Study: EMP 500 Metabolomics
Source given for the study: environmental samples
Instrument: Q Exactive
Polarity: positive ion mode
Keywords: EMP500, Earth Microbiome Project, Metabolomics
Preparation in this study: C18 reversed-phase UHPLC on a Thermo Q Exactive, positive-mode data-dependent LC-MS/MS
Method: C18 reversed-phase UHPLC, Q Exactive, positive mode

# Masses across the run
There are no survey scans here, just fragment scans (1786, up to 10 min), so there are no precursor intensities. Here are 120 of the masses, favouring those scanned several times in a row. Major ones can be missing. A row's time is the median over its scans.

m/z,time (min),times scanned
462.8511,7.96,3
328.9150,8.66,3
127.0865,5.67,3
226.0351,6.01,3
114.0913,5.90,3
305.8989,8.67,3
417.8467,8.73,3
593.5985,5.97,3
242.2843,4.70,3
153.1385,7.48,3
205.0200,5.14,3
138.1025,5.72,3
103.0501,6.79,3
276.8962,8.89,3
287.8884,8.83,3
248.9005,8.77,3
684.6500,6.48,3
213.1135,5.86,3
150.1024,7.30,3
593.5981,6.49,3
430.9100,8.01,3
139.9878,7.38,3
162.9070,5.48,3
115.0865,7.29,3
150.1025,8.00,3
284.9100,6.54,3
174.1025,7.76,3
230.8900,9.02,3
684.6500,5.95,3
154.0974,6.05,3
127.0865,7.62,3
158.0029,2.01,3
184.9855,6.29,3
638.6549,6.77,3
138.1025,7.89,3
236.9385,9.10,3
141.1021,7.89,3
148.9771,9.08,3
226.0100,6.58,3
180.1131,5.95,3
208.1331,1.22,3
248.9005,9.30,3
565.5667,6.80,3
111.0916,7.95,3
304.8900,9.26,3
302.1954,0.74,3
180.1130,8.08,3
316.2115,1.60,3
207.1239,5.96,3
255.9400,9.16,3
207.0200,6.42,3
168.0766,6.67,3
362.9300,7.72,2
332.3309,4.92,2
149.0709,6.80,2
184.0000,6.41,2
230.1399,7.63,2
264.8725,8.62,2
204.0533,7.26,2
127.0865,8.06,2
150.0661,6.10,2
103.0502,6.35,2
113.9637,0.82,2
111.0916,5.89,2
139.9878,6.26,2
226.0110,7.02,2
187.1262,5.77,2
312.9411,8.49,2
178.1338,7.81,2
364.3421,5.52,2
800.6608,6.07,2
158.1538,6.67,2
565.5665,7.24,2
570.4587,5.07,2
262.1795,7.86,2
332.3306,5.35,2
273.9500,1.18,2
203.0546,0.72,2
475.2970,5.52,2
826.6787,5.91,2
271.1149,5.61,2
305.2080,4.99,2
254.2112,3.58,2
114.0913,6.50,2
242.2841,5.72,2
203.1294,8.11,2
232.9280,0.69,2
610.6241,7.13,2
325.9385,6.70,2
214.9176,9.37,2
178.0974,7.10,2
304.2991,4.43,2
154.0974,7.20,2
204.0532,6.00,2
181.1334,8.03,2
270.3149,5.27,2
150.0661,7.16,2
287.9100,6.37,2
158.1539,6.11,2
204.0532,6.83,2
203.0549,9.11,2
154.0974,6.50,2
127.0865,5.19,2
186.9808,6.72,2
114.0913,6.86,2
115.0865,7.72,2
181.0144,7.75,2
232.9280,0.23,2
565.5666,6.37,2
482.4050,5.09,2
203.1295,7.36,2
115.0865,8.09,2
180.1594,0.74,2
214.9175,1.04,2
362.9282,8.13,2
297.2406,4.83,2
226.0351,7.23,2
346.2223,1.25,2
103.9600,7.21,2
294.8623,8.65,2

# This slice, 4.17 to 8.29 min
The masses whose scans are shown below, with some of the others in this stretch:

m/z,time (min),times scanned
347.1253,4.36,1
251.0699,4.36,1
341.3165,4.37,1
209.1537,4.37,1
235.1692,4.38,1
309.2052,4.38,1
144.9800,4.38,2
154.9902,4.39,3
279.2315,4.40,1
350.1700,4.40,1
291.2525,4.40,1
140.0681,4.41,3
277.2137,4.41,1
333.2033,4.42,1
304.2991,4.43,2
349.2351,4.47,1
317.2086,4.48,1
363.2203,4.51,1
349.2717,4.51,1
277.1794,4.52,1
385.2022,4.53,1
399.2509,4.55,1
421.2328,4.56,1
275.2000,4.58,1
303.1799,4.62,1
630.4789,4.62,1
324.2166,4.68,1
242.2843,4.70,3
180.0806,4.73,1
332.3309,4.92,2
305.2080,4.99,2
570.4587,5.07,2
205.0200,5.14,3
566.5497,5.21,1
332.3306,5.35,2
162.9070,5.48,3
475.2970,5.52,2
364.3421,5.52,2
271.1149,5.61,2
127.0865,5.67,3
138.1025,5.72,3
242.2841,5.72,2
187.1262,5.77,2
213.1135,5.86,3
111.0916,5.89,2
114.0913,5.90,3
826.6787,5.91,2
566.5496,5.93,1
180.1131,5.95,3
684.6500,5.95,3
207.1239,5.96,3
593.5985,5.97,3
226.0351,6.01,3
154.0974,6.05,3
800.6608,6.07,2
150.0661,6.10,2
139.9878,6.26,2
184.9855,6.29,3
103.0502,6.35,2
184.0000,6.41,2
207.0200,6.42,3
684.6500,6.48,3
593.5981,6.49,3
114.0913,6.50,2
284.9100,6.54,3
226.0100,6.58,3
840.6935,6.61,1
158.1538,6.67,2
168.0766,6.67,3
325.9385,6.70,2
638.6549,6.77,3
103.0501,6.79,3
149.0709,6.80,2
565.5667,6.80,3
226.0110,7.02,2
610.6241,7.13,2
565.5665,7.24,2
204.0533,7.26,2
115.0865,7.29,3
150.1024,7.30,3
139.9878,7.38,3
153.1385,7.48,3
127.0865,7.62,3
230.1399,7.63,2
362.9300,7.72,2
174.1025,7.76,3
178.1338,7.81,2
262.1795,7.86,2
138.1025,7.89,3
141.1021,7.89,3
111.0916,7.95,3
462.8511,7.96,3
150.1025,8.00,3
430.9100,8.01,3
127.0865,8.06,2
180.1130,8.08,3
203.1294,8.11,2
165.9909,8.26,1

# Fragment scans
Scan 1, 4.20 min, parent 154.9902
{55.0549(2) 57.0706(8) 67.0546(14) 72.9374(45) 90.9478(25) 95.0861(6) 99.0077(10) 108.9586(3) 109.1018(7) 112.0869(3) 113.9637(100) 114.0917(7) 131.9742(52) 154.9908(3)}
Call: Reads as inorganic or metal-containing ion.

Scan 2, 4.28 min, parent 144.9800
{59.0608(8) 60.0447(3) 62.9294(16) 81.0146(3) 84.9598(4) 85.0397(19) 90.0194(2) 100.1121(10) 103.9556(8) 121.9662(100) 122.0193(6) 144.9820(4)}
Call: No confident formula. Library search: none.

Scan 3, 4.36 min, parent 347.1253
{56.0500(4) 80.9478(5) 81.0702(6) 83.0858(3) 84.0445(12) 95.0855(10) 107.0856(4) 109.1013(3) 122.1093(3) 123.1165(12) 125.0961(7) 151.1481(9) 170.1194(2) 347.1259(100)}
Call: Ion C20H20NaO4+, likely [M+Na]+ of C20H20O4; structure open. Another ion of the same compound would help confirm this.
Peak assignments:
  347.1259 C20H20NaO4+ (precursor)
  125.0961 C8H13O+
  123.1165 C9H15+
  109.1013 C8H13+
  107.0856 C8H11+
  95.0855 C7H11+
  83.0858 C6H11+
  81.0702 C6H9+

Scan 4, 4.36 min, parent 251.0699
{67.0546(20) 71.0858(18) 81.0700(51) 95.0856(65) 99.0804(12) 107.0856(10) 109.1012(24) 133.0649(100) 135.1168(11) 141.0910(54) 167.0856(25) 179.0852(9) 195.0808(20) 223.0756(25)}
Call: Ion formula probably C16H11O3+.

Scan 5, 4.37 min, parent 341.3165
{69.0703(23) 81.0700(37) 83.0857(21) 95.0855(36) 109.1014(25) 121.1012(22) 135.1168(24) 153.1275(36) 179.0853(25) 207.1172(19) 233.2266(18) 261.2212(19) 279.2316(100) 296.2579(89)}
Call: Ion formula probably C20H41N2O2+. A better scan would help confirm this.
Peak assignments:
  296.2579 C18H34NO2+ loss of C2H7N
  233.2266 C17H29+
  153.1275 C10H17O+
  135.1168 C10H15+
  121.1012 C9H13+
  109.1014 C8H13+
  95.0855 C7H11+
  83.0857 C6H11+
  81.0700 C6H9+
  69.0703 C5H9+
Chance of each structure for C20H40N2O2 [M+H]+:
  CC(C)CCC(CC(=O)NCCCN(C)C)C1CCOC(C)(C)C1, p=0.25
  something else, p=0.75

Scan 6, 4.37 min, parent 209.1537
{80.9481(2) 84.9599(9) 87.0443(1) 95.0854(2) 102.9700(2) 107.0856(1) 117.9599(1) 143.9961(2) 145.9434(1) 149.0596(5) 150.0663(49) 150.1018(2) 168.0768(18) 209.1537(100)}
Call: Ion formula probably C13H21O2+. A better scan would help confirm this.

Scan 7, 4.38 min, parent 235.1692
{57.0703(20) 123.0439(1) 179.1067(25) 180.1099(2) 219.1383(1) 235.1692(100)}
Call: Likely 3,5-Ditert-butyl-4-hydroxybenzaldehyde, CC(C)(C)c1cc(C=O)cc(C(C)(C)C)c1O (C15H22O2, [M+H]+).
Peak assignments:
  235.1692 C15H23O2+ (precursor)
  179.1067 C11H15O2+ from *c1cc(C=O)cc(C(C)(C)C)c1O
  123.0439 C7H7O2+
  57.0703 C4H9+ from *C(C)(C)C
Chance of each structure for C15H22O2 [M+H]+:
  3,5-Ditert-butyl-4-hydroxybenzaldehyde, CC(C)(C)c1cc(C=O)cc(C(C)(C)C)c1O, p=0.88
  3,5-Di-tert-butylsalicylaldehyde, CC(C)(C)c1cc(C=O)c(O)c(C(C)(C)C)c1, p=0.06
  something else, p=0.06

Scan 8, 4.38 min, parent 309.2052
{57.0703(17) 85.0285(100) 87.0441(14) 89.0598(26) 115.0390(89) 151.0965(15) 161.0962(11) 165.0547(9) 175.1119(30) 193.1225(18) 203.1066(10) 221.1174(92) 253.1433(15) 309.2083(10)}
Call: Ion C18H29O4+, likely [M+H]+ of C18H28O4; structure open.
Peak assignments:
  309.2083 C18H29O4+ (precursor)
  253.1433 C14H21O4+ loss of C4H8
  221.1174 C13H17O3+ loss of C5H12O
  193.1225 C12H17O2+
  175.1119 C12H15O+
  165.0547 C9H9O3+
  161.0962 C11H13O+
  151.0965 C6H15O4+
  115.0390 C5H7O3+
  87.0441 C4H7O2+
  85.0285 C4H5O2+
  57.0703 C4H9+

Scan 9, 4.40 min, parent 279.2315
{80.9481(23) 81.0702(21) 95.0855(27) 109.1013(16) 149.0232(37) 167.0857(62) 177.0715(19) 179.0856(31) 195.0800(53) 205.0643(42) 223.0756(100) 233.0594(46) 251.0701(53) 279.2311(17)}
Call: The ion is C18H31O2+. A better scan would help confirm this. Some main peaks are unassigned, so the spectrum may be mixed.

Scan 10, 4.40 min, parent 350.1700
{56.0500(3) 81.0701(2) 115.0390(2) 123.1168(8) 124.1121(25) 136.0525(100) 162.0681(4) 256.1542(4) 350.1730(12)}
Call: Low-mass fragments fit 124.1121 C8H14N+, 123.1168 C9H15+. Formula candidates: C17H24N3O5+, score 0.25. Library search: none.

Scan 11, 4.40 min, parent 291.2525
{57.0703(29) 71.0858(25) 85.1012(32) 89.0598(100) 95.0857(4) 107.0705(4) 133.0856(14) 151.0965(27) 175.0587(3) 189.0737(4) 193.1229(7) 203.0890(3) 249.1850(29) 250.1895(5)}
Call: Tentatively 2-[2-(2-decoxyethoxy)ethoxy]ethanol, CCCCCCCCCCOCCOCCOCCO or a related isomer (C16H34O4, [M+H]+). Likely class: Organooxygen compounds.
Peak assignments:
  151.0965 C6H15O4+
  85.1012 C6H13+
  71.0858 C5H11+
  57.0703 C4H9+

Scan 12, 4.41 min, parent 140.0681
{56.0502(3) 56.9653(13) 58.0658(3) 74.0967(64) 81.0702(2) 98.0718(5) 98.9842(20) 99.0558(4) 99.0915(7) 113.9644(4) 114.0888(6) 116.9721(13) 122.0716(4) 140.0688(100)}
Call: Low-mass fragments fit 99.0558 C4H7N2O+, 58.0658 C3H8N+. No confident formula. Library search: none.

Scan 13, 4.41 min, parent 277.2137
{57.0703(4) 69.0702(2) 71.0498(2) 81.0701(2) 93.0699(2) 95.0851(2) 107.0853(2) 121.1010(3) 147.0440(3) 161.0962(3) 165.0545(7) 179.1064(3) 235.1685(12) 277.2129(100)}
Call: The ion is C16H30NaO2+. Another ion of the same compound would help confirm this.

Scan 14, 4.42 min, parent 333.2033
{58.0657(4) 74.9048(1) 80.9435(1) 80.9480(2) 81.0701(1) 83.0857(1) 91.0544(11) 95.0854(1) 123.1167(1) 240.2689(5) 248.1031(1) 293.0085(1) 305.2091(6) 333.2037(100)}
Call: Ion C18H30NaO4+, likely [M+Na]+ of C18H30O4; structure open. A better scan would help confirm this.
Peak assignments:
  333.2037 C18H30NaO4+ (precursor)
  305.2091 C17H30NaO3+ loss of CO
  248.1031 C12H17NaO4+•
  123.1167 C9H15+
  95.0854 C7H11+
  91.0544 C7H7+
  83.0857 C6H11+
  81.0701 C6H9+

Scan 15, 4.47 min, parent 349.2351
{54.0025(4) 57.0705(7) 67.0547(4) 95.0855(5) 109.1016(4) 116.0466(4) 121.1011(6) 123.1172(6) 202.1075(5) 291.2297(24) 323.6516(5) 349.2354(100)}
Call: Ion formula probably C19H34NaO4+. A better scan would help confirm this.
Peak assignments:
  349.2354 C19H34NaO4+ (precursor)
  291.2297 C17H32NaO2+ loss of C2H2O2
  123.1172 C9H15+
  121.1011 C9H13+
  109.1016 C8H13+
  95.0855 C7H11+
  67.0547 C5H7+
  57.0705 C4H9+

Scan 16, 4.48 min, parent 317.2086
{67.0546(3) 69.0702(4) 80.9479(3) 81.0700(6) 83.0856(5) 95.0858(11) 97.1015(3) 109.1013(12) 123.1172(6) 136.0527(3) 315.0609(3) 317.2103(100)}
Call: The ion is C18H30NaO3+. Another ion of the same compound would help confirm this.
Peak assignments:
  317.2103 C18H30NaO3+ (precursor)
  136.0527 C8H8O2+•
  123.1172 C9H15+
  109.1013 C8H13+
  97.1015 C7H13+
  95.0858 C7H11+
  83.0856 C6H11+
  81.0700 C6H9+
  69.0702 C5H9+
  67.0546 C5H7+

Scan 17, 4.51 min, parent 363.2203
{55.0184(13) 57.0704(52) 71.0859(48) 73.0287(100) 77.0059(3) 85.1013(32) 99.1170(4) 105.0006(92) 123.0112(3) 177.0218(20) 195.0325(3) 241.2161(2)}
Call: Ion formula probably C18H35O5S+.
Peak assignments:
  177.0218 C6H9O4S+
  105.0006 C3H5O2S+
  85.1013 C6H13+
  73.0287 C3H5O2+
  71.0859 C5H11+
  57.0704 C4H9+
  55.0184 C3H3O+
Chance of each structure for C18H34O5S [M+H]+:
  CCCCCCCCCCCCOC(=O)CCS(=O)CCC(=O)O (in silico), p=0.17
  something else, p=0.83

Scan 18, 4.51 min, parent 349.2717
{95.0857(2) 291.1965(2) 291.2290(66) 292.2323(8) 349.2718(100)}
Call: Ion formula probably C20H38NaO3+.
Peak assignments:
  349.2718 C20H38NaO3+ (precursor)
  291.2290 C17H32NaO2+ loss of C3H6O

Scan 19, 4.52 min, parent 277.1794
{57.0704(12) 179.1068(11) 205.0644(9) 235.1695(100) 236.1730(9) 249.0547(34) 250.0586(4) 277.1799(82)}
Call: Ion C17H25O3+, likely [M+H]+ of C17H24O3; structure open.
Peak assignments:
  277.1799 C17H25O3+ (precursor)
  235.1695 C15H23O2+ loss of C2H2O
  179.1068 C11H15O2+ loss of C6H10O
  57.0704 C4H9+
Chance of each structure for C17H24O3 [M+H]+:
  (2,6-ditert-butyl-4-formylphenyl) acetate, CC(=O)Oc1c(C(C)(C)C)cc(C=O)cc1C(C)(C)C, p=0.37
  (3,6-ditert-butyl-2-formylphenyl) acetate, CC(=O)Oc1c(C(C)(C)C)ccc(C(C)(C)C)c1C=O, p=0.05
  (2,4-ditert-butyl-6-formylphenyl) acetate, CC(=O)Oc1c(C=O)cc(C(C)(C)C)cc1C(C)(C)C, p=0.04
  something else, p=0.54

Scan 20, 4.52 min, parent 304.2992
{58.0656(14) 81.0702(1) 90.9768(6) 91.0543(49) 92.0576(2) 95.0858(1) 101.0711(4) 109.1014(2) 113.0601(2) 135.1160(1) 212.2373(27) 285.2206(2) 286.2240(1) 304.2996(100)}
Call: Tentatively Benzododecinium, CCCCCCCCCCCC[N+](C)(C)Cc1ccccc1 or a related isomer (C21H38N, [M]+). Likely class: Benzene and substituted derivatives.
Peak assignments:
  304.2996 C21H38N+ (precursor)
  212.2373 C14H30N+ loss of C7H8
  91.0543 C7H7+
  58.0656 C3H8N+

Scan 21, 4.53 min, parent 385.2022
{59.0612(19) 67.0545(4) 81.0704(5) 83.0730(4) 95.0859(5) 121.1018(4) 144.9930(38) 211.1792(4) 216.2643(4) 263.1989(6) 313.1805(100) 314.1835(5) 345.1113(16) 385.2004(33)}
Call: Ion formula probably C18H34NaO5S+. A better scan would help confirm this.
Peak assignments:
  385.2004 C18H34NaO5S+ (precursor)
  313.1805 C15H30NaO3S+ loss of C3H4O2
  263.1989 C15H28NaO2+
  144.9930 C3H6NaO3S+
  95.0859 C7H11+
  81.0704 C6H9+

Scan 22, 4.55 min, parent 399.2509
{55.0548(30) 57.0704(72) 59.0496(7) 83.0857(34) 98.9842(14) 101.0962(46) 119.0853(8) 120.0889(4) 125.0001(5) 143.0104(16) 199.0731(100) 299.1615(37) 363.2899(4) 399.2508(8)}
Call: Tri(butoxyethyl)phosphate, CCCCOCCOP(=O)(OCCOCCCC)OCCOCCCC; C18H39O7P, [M+H]+. No standard was run. Likely class: Organic phosphoric acids and derivatives.
Peak assignments:
  399.2508 C18H40O7P+ (precursor)
  299.1615 C12H28O6P+ from *OP(=O)(OCCOCCCC)OCCOCCCC
  199.0731 C6H16O5P+
  143.0104 C2H8O5P+
  125.0001 C2H6O4P+
  119.0853 C9H11+
  101.0962 C6H13O+ from *CCOCCCC
  98.9842 H4O4P+
  83.0857 C6H11+
  59.0496 C3H7O+
  57.0704 C4H9+ from *CCCC
  55.0548 C4H7+
Chance of each structure for C18H39O7P [M+H]+:
  Tri(butoxyethyl)phosphate, CCCCOCCOP(=O)(OCCOCCCC)OCCOCCCC, p=0.96
  something else, p=0.04

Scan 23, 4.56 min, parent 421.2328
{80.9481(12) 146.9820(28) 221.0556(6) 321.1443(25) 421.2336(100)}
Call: Appears at about the same time as scan 22, and together they fit one molecule, C18H39O7P, as [M+H]+ there and [M+Na]+ here. Likely Tri(butoxyethyl)phosphate, CCCCOCCOP(=O)(OCCOCCCC)OCCOCCCC (C18H39O7P, [M+Na]+). Likely class: Organic phosphoric acids and derivatives.
Peak assignments:
  421.2336 C18H39NaO7P+ (precursor)
  321.1443 C12H27NaO6P+
  221.0556 C6H15NaO5P+
  146.9820 C2H5NaO4P+
Chance of each structure for C18H39O7P [M+Na]+:
  Tri(butoxyethyl)phosphate, CCCCOCCOP(=O)(OCCOCCCC)OCCOCCCC, p=0.73
  tris[2-(2-methylpropoxy)ethyl] phosphate, CC(C)COCCOP(=O)(OCCOCC(C)C)OCCOCC(C)C, p=0.10
  tris[2-[(2-methylpropan-2-yl)oxy]ethyl] phosphate, CC(C)(C)OCCOP(=O)(OCCOC(C)(C)C)OCCOC(C)(C)C, p=0.03
  something else, p=0.14

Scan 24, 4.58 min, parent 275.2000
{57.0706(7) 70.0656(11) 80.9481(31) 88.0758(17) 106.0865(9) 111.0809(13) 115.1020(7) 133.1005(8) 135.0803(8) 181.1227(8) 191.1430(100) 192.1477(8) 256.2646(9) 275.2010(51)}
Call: Low-mass fragments fit 133.1005 C10H13+, 111.0809 C7H11O+, 70.0656 C4H8N+, 57.0706 C4H9+. No confident formula. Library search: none.

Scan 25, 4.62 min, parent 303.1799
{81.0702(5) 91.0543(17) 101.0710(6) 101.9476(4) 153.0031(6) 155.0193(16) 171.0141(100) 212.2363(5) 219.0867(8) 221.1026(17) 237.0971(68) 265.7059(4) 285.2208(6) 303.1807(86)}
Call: Low-mass fragments fit 101.0710 C4H9N2O+, 91.0543 C7H7+. No confident formula. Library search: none.

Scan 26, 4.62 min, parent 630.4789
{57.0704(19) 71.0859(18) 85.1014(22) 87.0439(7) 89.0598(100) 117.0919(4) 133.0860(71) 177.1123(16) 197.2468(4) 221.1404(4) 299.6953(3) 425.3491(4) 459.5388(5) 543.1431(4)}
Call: Tentatively CCCCCCCCCCCOCCOCCOCCOCCOCCOCCOCCOCCOCCOCCO or a related isomer (C31H64O11, [M+NH4]+). Likely class: Organooxygen compounds.
Peak assignments:
  177.1123 C8H17O4+
  133.0860 C6H13O3+
  117.0919 C6H13O2+
  89.0598 C4H9O2+
  87.0439 C4H7O2+
  85.1014 C6H13+
  71.0859 C5H11+
  57.0704 C4H9+

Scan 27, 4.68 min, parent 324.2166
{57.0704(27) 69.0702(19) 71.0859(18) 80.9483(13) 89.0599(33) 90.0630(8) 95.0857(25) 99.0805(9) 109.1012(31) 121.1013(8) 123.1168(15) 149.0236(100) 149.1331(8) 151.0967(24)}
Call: Ion C18H30NO4+, likely [M+NH4]+ of C18H26O4; structure open. Likely class: Benzene and substituted derivatives.
Peak assignments:
  151.0967 C6H15O4+
  149.1331 C11H17+
  149.0236 C8H5O3+
  123.1168 C9H15+
  121.1013 C9H13+
  109.1012 C8H13+
  99.0805 C6H11O+
  95.0857 C7H11+
  71.0859 C5H11+
  69.0702 C5H9+
  57.0704 C4H9+
Chance of each structure for C18H26O4 [M+NH4]+:
  Dipentyl phthalate, CCCCCOC(=O)c1ccccc1C(=O)OCCCCC, p=0.16
  CC(C)COC(=O)c1ccccc1C(=O)OC(C)CC(C)C, p=0.03
  CC(C)CCCOC(=O)c1ccccc1C(=O)OCC(C)C, p=0.03
  CCCCOC(=O)c1ccccc1C(=O)OC(CC)C(C)C, p=0.03
  something else, p=0.75

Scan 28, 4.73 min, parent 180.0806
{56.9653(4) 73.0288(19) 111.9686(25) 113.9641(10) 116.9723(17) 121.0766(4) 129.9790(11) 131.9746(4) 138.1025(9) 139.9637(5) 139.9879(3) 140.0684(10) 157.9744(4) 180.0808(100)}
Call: Low-mass fragments fit 73.0288 C3H5O2+. No confident formula. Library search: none.

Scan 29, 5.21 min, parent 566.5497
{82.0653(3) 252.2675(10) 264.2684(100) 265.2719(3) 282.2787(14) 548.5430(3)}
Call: ceramide; Cer 18:1;O2/18:0; C36H71NO3; [M+H]+.
Peak assignments:
  282.2787 C18H36NO+
  264.2684 C18H34N+
  252.2675 C17H34N+

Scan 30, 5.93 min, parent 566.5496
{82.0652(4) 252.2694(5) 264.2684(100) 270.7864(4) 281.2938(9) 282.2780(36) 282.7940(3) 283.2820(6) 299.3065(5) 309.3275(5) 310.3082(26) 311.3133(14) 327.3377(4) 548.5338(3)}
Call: [M+H]+ of Cer 18:1;O2/18:0, C36H71NO3 (rule-based lipid annotation).
Peak assignments:
  282.2780 C18H36NO+
  264.2684 C18H34N+
  252.2694 C17H34N+
  82.0652 C5H8N+

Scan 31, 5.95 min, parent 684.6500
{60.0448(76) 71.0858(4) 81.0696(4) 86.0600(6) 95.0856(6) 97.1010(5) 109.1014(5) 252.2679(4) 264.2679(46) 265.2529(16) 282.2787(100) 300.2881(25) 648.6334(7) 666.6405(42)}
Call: Ion C42H86NO5+, likely [M+H]+ of C42H85NO5; structure open. Likely class: Sphingolipids.
Peak assignments:
  666.6405 C42H84NO4+ loss of H2O
  282.2787 C18H36NO+
  265.2529 C18H33O+
  264.2679 C18H34N+
  252.2679 C17H34N+
  109.1014 C8H13+
  97.1010 C7H13+
  95.0856 C7H11+
  86.0600 C4H8NO+
  81.0696 C6H9+
  71.0858 C5H11+
  60.0448 C2H6NO+

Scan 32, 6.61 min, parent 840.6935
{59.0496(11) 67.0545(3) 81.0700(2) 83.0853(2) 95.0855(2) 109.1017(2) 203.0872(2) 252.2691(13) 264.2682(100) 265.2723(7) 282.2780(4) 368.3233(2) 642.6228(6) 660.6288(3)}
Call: A weak lead: HexCer 43:2;O3, C49H93NO9, [M+H]+.
Peak assignments:
  264.2682 C18H34N+
  252.2691 C17H34N+
  59.0496 C3H7O+

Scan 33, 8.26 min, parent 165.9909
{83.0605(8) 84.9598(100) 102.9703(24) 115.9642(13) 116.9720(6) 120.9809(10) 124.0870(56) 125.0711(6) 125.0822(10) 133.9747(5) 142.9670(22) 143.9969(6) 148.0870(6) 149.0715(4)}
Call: Reads as inorganic or metal-containing ion. A better scan would help confirm this.

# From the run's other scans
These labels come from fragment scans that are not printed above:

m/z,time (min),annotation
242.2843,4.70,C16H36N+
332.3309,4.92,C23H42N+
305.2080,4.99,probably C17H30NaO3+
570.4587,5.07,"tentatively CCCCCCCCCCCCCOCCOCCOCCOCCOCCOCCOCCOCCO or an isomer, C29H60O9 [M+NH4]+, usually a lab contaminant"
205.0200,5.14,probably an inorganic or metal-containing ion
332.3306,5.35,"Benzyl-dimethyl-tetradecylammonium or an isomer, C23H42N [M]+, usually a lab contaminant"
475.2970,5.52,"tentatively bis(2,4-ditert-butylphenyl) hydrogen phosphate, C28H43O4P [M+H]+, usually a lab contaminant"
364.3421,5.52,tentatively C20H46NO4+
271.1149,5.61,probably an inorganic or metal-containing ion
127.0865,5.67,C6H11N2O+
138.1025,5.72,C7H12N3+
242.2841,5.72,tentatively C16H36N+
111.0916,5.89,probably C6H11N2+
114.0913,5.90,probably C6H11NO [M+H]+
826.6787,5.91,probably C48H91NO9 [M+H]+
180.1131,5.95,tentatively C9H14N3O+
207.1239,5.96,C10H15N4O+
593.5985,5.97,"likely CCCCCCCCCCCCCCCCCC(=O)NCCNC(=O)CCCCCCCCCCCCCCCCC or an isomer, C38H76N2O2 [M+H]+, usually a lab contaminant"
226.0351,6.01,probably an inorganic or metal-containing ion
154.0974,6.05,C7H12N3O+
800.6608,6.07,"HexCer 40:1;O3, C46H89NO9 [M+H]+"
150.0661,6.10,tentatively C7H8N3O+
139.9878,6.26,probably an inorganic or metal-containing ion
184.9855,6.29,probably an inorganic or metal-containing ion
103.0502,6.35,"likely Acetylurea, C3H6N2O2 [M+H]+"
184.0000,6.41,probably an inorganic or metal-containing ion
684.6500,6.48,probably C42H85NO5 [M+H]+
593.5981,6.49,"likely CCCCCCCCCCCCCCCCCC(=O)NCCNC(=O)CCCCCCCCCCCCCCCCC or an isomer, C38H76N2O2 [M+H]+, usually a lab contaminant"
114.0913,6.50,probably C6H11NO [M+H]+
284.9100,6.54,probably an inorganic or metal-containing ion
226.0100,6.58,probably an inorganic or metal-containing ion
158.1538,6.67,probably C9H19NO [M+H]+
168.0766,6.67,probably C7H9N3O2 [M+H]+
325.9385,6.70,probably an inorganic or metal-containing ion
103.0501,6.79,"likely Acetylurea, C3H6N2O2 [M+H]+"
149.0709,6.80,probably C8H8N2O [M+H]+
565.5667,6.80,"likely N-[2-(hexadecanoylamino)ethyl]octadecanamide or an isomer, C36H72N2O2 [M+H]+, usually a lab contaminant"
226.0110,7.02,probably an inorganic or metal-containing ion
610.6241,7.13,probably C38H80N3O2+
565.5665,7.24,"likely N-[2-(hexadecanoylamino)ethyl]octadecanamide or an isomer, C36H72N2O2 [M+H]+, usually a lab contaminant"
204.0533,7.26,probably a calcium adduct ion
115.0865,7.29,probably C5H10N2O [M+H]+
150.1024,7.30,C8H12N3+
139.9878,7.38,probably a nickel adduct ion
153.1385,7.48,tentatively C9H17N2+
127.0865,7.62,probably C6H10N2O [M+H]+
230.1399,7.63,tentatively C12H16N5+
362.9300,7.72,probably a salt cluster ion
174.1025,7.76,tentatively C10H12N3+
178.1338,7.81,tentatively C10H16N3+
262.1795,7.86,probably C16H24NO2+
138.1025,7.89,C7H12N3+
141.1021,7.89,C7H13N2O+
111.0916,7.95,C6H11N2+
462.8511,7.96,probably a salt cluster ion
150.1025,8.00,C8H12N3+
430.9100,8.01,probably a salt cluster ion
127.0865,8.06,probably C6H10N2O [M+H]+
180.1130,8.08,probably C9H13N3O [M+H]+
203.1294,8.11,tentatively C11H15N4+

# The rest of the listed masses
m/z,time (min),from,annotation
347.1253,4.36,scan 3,probably C20H20O4 [M+Na]+
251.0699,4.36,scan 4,tentatively C16H11O3+
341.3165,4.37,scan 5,tentatively C20H41N2O2+
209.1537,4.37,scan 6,tentatively C13H21O2+
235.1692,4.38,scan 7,"likely 3,5-Ditert-butyl-4-hydroxybenzaldehyde, C15H22O2 [M+H]+, usually a lab contaminant"
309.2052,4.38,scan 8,probably C18H28O4 [M+H]+
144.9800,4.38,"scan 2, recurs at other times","unknown (perhaps background, or a peak's tail)"
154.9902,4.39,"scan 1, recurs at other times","probably an inorganic or metal-containing ion (perhaps background, or a peak's tail)"
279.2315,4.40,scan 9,probably C18H31O2+ (the spectrum may be mixed)
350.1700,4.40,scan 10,unknown
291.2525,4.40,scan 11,"tentatively 2-[2-(2-decoxyethoxy)ethoxy]ethanol or an isomer, C16H34O4 [M+H]+, usually a lab contaminant"
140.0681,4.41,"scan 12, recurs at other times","unknown (perhaps background, or a peak's tail)"
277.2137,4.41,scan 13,probably C16H30NaO2+
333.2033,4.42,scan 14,probably C18H30O4 [M+Na]+
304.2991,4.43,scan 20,"tentatively Benzododecinium or an isomer, C21H38N [M]+, usually a lab contaminant"
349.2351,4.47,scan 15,tentatively C19H34NaO4+
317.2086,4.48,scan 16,probably C18H30NaO3+
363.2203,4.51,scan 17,tentatively C18H35O5S+
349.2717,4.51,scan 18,tentatively C20H38NaO3+
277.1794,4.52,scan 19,probably C17H24O3 [M+H]+
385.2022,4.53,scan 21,tentatively C18H34NaO5S+
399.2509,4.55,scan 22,"Tri(butoxyethyl)phosphate, C18H39O7P [M+H]+, usually a lab contaminant"
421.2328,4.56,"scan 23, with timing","probably [M+Na]+ of the molecule that gives 399.2509 (Tri(butoxyethyl)phosphate), usually a lab contaminant"
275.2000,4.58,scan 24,unknown
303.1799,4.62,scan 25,unknown
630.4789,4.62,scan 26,"tentatively CCCCCCCCCCCOCCOCCOCCOCCOCCOCCOCCOCCOCCOCCO or an isomer, C31H64O11 [M+NH4]+, usually a lab contaminant"
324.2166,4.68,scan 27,probably C18H26O4 [M+NH4]+
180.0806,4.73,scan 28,unknown
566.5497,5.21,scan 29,"Cer 18:1;O2/18:0, C36H71NO3 [M+H]+"
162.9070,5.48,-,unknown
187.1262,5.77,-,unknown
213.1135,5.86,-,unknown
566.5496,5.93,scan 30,"Cer 18:1;O2/18:0, C36H71NO3 [M+H]+"
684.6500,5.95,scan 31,probably C42H85NO5 [M+H]+
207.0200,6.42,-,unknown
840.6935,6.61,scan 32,"tentatively HexCer 43:2;O3, C49H93NO9 [M+H]+"
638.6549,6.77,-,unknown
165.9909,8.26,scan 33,probably an inorganic or metal-containing ion

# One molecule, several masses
- At 4.55 min, 2 masses probably come from one molecule, Tri(butoxyethyl)phosphate (C18H39O7P), usually a lab contaminant: 399.2509 [M+H]+ and 421.2328 [M+Na]+.